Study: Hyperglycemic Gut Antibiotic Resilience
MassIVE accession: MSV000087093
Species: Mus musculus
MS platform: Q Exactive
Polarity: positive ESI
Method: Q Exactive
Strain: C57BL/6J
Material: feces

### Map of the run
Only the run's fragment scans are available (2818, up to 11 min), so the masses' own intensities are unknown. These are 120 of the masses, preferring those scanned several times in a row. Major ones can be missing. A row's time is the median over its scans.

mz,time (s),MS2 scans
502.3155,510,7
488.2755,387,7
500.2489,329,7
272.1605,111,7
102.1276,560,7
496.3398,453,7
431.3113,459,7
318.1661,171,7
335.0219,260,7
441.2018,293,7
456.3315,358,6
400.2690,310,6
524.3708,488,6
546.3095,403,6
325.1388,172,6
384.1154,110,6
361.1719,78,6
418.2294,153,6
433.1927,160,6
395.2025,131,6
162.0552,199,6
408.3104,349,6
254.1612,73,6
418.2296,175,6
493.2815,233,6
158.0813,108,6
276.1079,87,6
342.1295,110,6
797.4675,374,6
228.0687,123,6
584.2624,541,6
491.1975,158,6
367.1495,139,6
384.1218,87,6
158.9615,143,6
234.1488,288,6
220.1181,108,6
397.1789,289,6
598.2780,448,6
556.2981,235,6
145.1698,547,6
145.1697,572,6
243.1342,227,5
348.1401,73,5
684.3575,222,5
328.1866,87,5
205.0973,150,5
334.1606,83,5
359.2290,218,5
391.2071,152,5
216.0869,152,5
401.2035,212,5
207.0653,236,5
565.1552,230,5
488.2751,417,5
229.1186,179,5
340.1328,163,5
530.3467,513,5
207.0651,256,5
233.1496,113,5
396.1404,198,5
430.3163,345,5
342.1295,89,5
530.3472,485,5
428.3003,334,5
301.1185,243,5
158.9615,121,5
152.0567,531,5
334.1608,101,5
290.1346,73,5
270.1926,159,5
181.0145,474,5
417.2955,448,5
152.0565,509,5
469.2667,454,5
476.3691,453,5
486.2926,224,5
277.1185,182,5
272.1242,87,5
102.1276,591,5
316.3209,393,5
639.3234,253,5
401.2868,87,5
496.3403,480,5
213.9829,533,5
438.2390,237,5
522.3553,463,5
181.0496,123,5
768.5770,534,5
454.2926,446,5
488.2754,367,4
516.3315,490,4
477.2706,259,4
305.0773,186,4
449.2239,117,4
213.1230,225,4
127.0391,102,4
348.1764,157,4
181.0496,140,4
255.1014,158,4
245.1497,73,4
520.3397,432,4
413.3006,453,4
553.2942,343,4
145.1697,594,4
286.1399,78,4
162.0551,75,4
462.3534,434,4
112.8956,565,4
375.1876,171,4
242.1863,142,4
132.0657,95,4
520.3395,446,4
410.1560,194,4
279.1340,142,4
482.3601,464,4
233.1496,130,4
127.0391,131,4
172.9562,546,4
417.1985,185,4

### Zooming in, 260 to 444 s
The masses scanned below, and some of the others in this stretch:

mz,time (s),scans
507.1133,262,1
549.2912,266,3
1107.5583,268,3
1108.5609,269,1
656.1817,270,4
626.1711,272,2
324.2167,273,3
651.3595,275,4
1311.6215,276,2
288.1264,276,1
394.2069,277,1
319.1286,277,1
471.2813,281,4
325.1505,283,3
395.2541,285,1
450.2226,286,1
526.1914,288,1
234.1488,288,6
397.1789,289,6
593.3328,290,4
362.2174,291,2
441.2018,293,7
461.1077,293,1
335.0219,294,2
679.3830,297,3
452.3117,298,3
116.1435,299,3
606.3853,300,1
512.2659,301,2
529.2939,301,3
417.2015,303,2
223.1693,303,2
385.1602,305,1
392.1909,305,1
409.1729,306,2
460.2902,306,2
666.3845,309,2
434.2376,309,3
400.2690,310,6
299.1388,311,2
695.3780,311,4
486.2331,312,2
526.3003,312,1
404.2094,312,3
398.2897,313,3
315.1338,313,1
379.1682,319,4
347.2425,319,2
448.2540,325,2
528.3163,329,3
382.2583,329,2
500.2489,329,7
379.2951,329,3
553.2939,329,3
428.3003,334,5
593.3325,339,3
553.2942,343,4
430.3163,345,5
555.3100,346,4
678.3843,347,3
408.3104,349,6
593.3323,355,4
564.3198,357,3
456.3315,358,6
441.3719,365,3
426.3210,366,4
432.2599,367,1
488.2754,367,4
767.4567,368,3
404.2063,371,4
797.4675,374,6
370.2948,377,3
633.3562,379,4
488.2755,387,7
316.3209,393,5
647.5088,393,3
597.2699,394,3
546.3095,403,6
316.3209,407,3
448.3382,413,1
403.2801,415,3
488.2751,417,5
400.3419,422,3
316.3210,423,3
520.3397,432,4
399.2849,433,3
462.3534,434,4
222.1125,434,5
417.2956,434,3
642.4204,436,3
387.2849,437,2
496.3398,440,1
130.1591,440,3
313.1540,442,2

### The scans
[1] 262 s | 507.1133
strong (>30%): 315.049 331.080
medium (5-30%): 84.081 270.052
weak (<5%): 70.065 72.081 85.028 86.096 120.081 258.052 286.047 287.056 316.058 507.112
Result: Losses from the precursor: C6H8O6 to 331.080. Peaks explained: 331.080 C17H15O7+, 315.049 C16H11O7+. Likely formula C23H22O13 ([M+H]+, ion C23H23O13+). (p = 0.82). Likely class: Flavonoids.
Chance of each structure for C23H22O13 [M+H]+:
  7-GlcA tricin, COc1cc(-c2cc(=O)c3c(O)cc(OC4OC(C(=O)O)C(O)C(O)C4O)cc3o2)cc(OC)c1O, p=19%
  COc1cc(-c2cc(=O)c3c(O)cc(OC4OC(C(=O)O)C(O)C(O)C4O)cc3o2)cc(O)c1OC, p=4%
  something else, p=77%

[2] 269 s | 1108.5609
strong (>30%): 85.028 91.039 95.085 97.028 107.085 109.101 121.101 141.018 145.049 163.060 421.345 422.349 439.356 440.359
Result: Low-mass fragments fit 121.101 C9H13+, 109.101 C8H13+, 107.085 C8H11+, 95.085 C7H11+, 85.028 C4H5O2+. No formula scored well. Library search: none.

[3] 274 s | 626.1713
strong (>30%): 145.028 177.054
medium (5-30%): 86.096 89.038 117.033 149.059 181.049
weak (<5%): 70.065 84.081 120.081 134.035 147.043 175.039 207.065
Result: The ion is C27H32NO16+. (p = 0.99)

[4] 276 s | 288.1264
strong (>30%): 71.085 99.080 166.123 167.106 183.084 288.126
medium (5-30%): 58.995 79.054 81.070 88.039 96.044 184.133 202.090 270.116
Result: Assigned product ions: 184.133 C10H18NO2+, 183.084 C10H15OS+, 167.106 C10H15O2+, 166.123 C10H16NO+, 99.080 C6H11O+, 71.085 C5H11+. The ion is C13H22NO4S+. (p = 0.95) Likely class: Carboxylic acids and derivatives.

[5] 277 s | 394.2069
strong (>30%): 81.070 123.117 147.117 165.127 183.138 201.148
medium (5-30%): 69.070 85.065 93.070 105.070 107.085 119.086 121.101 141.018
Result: Assigned ions: 201.148 C11H21O3+, 165.127 C11H17O+. Likely formula C17H28O9 ([M+NH4]+, ion C17H32NO9+). (p = 0.98)

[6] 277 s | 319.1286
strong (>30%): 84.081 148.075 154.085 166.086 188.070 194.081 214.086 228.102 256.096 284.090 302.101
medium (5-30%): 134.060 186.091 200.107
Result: Assigned ions: 302.101 C16H16NO5+, 256.096 C15H14NO3+, 148.075 C9H10NO+. The ion is C16H19N2O5+. (p = 0.94)

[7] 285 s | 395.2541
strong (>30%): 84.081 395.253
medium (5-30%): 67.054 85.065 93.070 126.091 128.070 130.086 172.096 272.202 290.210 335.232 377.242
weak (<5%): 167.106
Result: Peaks explained: 377.242 C21H33N2O4+, 272.202 C18H26NO+, 172.096 C8H14NO3+, 130.086 C6H12NO2+, 126.091 C7H12NO+, 84.081 C5H10N+. The ion is C21H35N2O5+. (p = 0.98)

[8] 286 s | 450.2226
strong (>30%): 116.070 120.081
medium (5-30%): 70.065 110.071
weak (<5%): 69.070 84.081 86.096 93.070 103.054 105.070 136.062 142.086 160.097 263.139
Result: Peaks explained: 120.081 C8H10N+, 116.070 C5H10NO2+. Likely formula C22H31N3O7 ([M+H]+, ion C22H32N3O7+). (p = 0.98)

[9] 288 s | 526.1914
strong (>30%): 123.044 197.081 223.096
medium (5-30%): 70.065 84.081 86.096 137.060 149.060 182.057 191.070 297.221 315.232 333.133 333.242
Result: Likely formula C24H28O12 ([M+NH4]+, ion C24H32NO12+). (p = 0.99) Likely class: Isoflavonoids.

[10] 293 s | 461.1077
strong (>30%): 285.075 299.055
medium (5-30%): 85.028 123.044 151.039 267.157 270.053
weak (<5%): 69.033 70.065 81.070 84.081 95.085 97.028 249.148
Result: Assigned ions: 299.055 C16H11O6+, 285.075 C16H13O5+. The ion is C22H21O11+. (p = 1.00)

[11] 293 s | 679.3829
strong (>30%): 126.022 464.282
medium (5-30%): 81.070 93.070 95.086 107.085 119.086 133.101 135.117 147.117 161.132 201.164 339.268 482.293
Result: Assigned product ions: 464.282 C22H42NO9+, 126.022 C2H8NO3S+, 81.070 C6H9+. Likely formula C32H55NO11S ([M+NH4]+, ion C32H59N2O11S+). (p = 0.97). Likely class: Steroids and steroid derivatives.
Chance of each structure for C32H55NO11S [M+NH4]+:
  CC(CCC(=O)NCCS(=O)(=O)O)C1CCC2C3C(O)CC4CC(OC5OC(CO)C(O)C(O)C5O)CCC4(C)C3CCC12C (in silico), p=9%
  CC(CCC(=O)NCCS(=O)(=O)O)C1CCC2C3C(OC4OC(CO)C(O)C(O)C4O)CC4CC(O)CCC4(C)C3CCC12C (in silico), p=3%
  something else, p=88%

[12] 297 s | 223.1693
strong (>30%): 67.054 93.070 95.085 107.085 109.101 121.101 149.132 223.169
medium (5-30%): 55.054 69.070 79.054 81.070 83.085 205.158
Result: Fragment formulas: 149.132 C11H17+, 107.085 C8H11+. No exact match. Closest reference: Walleminone, C=C1CC(O)C(O)C(C)C(=O)CC2C1CC2(C)C ([M+H-H2O]+ 235.1693), shifted by -12.0000 (-C). That gives C14H23O2+. The formula is firmer than the structure.

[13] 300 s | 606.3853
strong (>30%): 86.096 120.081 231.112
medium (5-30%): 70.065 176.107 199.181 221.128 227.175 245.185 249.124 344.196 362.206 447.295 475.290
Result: Peaks explained: 344.196 C19H26N3O3+, 231.112 C13H15N2O2+, 120.081 C8H10N+, 86.096 C5H12N+. Likely formula C31H51N5O7 ([M+H]+, ion C31H52N5O7+). (p = 0.96)

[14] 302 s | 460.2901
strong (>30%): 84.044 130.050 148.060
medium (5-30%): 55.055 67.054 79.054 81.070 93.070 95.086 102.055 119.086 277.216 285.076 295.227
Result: Assigned product ions: 130.050 C5H8NO3+, 84.044 C4H6NO+. Likely formula C23H41NO8 ([M+H]+, ion C23H42NO8+). (p = 0.92) Likely class: Carboxylic acids and derivatives.

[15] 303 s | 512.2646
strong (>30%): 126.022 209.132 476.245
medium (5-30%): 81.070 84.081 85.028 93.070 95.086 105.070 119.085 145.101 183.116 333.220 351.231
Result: Assigned ions: 476.245 C26H38NO5S+, 351.231 C24H31O2+, 209.132 C16H17+, 126.022 C2H8NO3S+. The ion is C26H42NO7S+. (p = 0.99) Likely class: Steroids and steroid derivatives.

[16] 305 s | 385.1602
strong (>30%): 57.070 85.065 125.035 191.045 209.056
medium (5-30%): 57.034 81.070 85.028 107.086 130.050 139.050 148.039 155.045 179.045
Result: Likely formula C17H24N2O8 ([M+H]+, ion C17H25N2O8+). (p = 0.93)

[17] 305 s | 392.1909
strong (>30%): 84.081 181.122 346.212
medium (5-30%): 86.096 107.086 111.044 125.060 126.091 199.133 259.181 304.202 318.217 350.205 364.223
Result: Assigned ions: 199.133 C11H19O3+, 181.122 C11H17O2+, 125.060 C7H9O2+, 111.044 C6H7O2+, 107.086 C8H11+. The ion is C17H30NO9+. (p = 0.97)

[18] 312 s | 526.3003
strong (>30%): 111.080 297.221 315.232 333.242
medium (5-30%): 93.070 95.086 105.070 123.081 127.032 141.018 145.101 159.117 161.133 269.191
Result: Fragments: 315.232 C21H31O2+, 297.221 C21H29O+. Likely formula C27H40O9 ([M+NH4]+, ion C27H44NO9+). (p = 0.98) Likely class: Steroids and steroid derivatives.

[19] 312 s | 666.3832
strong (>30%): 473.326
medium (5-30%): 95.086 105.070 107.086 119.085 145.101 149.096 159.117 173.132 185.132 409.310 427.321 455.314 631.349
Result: Assigned product ions: 631.349 C35H51O10+, 473.326 C29H45O5+, 119.085 C9H11+. Likely formula C35H52O11 ([M+NH4]+, ion C35H56NO11+). (p = 0.94)

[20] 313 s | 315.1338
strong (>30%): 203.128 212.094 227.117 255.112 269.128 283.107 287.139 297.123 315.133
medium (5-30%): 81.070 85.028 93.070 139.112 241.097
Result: Assigned product ions: 297.123 C17H17N2O3+, 269.128 C16H17N2O2+, 255.112 C15H15N2O2+, 227.117 C14H15N2O+. Likely formula C17H18N2O4 ([M+H]+, ion C17H19N2O4+). (p = 0.73)

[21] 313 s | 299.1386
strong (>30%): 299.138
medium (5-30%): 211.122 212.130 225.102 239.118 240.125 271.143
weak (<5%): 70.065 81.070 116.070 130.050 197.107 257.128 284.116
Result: Fragments: 271.143 C16H19N2O2+, 239.118 C15H15N2O+, 225.102 C14H13N2O+, 211.122 C14H15N2+. Likely formula C17H18N2O3 ([M+H]+, ion C17H19N2O3+). (p = 0.91)

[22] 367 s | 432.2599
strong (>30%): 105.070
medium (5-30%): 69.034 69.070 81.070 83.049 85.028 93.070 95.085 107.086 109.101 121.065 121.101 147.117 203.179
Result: [M+NH4]+ of C22H30N4O4; a weak lead is Tentoxin, CC(C)CC1NC(=O)C(C)N(C)C(=O)CNC(=O)C(=Cc2ccccc2)N(C)C1=O or something close to it. The call may need more than this one scan. (p = 0.52).
Chance of each structure for C22H30N4O4 [M+NH4]+:
  Tentoxin, CC(C)CC1NC(=O)C(C)N(C)C(=O)CNC(=O)C(=Cc2ccccc2)N(C)C1=O, p=26%
  something else, p=74%

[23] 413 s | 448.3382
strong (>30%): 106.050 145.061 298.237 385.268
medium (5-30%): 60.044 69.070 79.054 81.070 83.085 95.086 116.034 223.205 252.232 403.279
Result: Losses from the precursor: C2H7N to 403.279. Low-mass fragments fit 145.061 C5H9N2O3+, 116.034 C4H6NO3+, 106.050 C3H8NO3+, 83.085 C6H11+, 60.044 C2H6NO+. Ranked ion formulas (unconfirmed): C22H46N3O6+ 0.30. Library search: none.

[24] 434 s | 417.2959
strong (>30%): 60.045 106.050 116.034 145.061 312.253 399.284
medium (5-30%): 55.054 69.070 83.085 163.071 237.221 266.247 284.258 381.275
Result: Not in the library, but it fragments like 3-hydroxyhexadecanoyl serine (CCCCCCCCCCCCCC(O)CC(=O)NC(CO)C(=O)O) offset by +57.0215 = +C2H3NO. Ion C21H41N2O6+, neutral C21H40N2O6. The formula is firmer than the structure.

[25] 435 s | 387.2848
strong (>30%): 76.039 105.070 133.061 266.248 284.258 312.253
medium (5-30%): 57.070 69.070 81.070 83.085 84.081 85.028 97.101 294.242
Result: Likely formula C20H38N2O5 ([M+H]+, ion C20H39N2O5+). (p = 0.98). Likely class: Carboxylic acids and derivatives.
Chance of each structure for C20H38N2O5 [M+H]+:
  CCCCCCCCCCCCCC(O)CC(=O)NCC(=O)NCC(=O)O (in silico), p=15%
  something else, p=85%

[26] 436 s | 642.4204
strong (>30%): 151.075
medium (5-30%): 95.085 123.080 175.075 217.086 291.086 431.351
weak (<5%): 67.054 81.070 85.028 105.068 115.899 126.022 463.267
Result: Peaks explained: 431.351 C28H47O3+, 291.086 C15H15O6+, 217.086 C13H13O3+, 175.075 C11H11O2+, 151.075 C9H11O2+, 123.080 C8H11O+. Likely formula C34H56O10 ([M+NH4]+, ion C34H60NO10+). (p = 0.93) Likely class: Prenol lipids.

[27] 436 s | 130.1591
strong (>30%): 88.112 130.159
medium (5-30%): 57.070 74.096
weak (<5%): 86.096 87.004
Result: Assigned ions: 88.112 C5H14N+, 86.096 C5H12N+, 74.096 C4H12N+, 57.070 C4H9+. The ion is C8H20N+. (p = 1.00) Likely class: Organonitrogen compounds. May be an in-source fragment.

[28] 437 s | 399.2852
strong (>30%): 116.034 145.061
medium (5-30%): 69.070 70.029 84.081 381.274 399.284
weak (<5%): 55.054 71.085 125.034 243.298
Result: Assigned product ions: 381.274 C21H37N2O4+, 145.061 C5H9N2O3+, 116.034 C4H6NO3+. The ion is C21H39N2O5+. (p = 0.92) Likely class: Carboxylic acids and derivatives.

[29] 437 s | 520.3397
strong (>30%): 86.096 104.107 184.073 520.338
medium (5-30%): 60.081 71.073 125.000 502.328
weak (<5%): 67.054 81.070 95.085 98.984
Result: LPC 18:2, C26H50NO7P, [M+H]+; lysophosphatidylcholine by its class-specific fragments. The chain is known only by its carbons and double bonds.

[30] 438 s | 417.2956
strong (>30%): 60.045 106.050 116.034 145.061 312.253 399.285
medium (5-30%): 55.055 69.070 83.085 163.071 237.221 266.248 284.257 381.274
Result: Peaks explained: 399.285 C21H39N2O5+, 312.253 C18H34NO3+, 145.061 C5H9N2O3+, 116.034 C4H6NO3+, 106.050 C3H8NO3+, 60.045 C2H6NO+. Likely formula C21H40N2O6 ([M+H]+, ion C21H41N2O6+). (p = 0.98). Likely class: Carboxylic acids and derivatives.
Chance of each structure for C21H40N2O6 [M+H]+:
  CCCCCCCCCCCCCC(O)CC(=O)NCC(=O)NC(CO)C(=O)O (in silico), p=15%
  CC(C)CCCCCCCCCCC(O)CC(=O)NCC(=O)NC(CO)C(=O)O (in silico), p=6%
  something else, p=79%

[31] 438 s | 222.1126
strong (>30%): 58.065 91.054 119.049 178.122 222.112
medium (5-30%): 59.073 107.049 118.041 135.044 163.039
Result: Fragment formulas: 119.049 C8H7O+, 58.065 C3H8N+. The ion is C12H16NO3+. (p = 1.00)

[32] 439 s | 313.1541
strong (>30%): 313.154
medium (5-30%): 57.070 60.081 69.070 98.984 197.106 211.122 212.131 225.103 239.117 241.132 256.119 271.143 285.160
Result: Losses from the precursor: CO to 285.160, C2H2O to 271.143. Low-mass fragments fit 69.070 C5H9+, 60.081 C3H10N+, 57.070 C4H9+. No formula scored well. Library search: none.

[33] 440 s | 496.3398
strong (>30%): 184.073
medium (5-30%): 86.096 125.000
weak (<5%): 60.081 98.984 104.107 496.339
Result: Assigned ions: 184.073 C5H15NO4P+, 125.000 C2H6O4P+, 86.096 C5H12N+, 60.081 C3H10N+. [M+H]+ of LPC 16:0, C24H50NO7P (rule-based lipid annotation).

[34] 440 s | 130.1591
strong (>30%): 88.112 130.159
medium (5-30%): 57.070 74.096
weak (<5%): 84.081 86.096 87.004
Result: Fragments: 88.112 C5H14N+, 74.096 C4H12N+. The ion is C8H20N+. (p = 1.00) Likely class: Organonitrogen compounds. May be an in-source fragment.

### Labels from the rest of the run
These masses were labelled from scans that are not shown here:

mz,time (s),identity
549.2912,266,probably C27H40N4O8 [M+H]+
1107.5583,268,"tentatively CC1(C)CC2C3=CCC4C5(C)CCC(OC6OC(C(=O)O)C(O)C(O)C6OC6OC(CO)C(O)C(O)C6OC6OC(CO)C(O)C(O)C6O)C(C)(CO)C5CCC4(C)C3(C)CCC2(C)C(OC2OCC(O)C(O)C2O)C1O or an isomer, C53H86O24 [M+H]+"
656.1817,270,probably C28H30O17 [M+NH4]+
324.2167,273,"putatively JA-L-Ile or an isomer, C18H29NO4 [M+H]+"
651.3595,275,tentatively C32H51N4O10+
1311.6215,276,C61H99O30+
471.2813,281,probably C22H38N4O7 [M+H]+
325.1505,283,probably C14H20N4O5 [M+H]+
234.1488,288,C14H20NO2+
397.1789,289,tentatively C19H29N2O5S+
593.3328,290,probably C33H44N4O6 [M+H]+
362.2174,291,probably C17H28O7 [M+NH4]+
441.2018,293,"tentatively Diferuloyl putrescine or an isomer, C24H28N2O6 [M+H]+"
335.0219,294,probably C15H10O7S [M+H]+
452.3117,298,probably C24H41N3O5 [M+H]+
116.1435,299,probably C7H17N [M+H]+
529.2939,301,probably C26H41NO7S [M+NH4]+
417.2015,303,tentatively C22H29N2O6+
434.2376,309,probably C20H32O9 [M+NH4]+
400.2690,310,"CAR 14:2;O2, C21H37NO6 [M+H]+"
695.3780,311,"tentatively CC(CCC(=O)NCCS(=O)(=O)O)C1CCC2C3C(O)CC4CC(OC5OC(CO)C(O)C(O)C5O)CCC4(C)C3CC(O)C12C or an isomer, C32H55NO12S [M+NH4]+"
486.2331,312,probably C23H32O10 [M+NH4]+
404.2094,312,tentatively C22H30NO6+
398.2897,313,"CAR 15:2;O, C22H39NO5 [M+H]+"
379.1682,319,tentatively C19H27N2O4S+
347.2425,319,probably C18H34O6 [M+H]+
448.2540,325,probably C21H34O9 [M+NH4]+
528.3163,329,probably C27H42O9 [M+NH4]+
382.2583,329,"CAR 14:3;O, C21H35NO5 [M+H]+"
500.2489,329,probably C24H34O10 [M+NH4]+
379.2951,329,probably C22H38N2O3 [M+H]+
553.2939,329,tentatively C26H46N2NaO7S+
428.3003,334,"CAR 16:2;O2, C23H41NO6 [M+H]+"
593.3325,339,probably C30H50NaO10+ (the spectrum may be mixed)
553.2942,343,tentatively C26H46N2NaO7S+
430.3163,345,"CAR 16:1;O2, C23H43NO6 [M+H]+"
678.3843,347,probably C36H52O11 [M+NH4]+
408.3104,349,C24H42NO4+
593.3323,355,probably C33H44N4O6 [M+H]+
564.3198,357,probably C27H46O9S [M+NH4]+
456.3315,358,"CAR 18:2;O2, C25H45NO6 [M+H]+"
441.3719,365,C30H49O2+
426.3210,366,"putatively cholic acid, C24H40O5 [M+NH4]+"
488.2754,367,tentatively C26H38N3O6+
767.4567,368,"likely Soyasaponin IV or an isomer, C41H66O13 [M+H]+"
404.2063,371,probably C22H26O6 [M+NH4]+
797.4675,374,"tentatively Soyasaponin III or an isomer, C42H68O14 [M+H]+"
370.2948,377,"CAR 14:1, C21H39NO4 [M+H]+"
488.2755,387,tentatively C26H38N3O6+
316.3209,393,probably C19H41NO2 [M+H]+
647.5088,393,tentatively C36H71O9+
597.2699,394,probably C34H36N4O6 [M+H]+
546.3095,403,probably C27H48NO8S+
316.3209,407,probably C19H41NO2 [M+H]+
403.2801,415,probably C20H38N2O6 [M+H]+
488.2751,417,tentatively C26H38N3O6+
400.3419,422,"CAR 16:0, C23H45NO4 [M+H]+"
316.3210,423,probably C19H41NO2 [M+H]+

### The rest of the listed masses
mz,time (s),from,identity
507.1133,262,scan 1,probably C23H22O13 [M+H]+
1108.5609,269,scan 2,not assigned
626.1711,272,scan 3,C27H32NO16+
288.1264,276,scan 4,C13H22NO4S+
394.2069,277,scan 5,probably C17H28O9 [M+NH4]+
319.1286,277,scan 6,C16H19N2O5+
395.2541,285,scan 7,C21H35N2O5+
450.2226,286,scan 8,probably C22H31N3O7 [M+H]+
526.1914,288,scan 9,probably C24H28O12 [M+NH4]+
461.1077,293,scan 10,C22H21O11+
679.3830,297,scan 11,probably C32H55NO11S [M+NH4]+
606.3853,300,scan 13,probably C31H51N5O7 [M+H]+
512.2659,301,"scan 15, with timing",probably [M+H]+ of the molecule that gives 529.2939 (C26H41NO7S)
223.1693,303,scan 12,C14H23O2+
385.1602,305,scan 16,probably C17H24N2O8 [M+H]+
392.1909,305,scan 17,C17H30NO9+
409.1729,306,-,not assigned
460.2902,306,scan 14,probably C23H41NO8 [M+H]+
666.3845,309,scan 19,probably C35H52O11 [M+NH4]+
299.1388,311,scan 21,probably C17H18N2O3 [M+H]+
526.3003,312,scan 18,probably C27H40O9 [M+NH4]+
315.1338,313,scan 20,probably C17H18N2O4 [M+H]+
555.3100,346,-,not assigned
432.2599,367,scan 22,"tentatively Tentoxin or an isomer, C22H30N4O4 [M+NH4]+"
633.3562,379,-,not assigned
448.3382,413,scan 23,not assigned
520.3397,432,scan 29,"LPC 18:2, C26H50NO7P [M+H]+"
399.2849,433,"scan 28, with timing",probably [M+H-H2O]+ of the molecule that gives 417.2956 (C21H40N2O6)
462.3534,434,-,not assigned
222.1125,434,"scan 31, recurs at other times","C12H16NO3+ (perhaps background, or a peak's tail)"
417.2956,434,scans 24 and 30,probably C21H40N2O6 [M+H]+
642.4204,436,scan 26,probably C34H56O10 [M+NH4]+
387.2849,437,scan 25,probably C20H38N2O5 [M+H]+
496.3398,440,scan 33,"LPC 16:0, C24H50NO7P [M+H]+"
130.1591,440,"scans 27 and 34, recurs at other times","C8H20N+ (perhaps background, or a peak's tail)"
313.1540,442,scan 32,not assigned

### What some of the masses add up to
- At 301 s, 2 masses probably come from one molecule, C26H41NO7S: 529.2939 [M+NH4]+ and 512.2659 [M+H]+.
- At 434 s, 2 masses probably come from one molecule, C21H40N2O6: 417.2956 [M+H]+ and 399.2849 [M+H-H2O]+.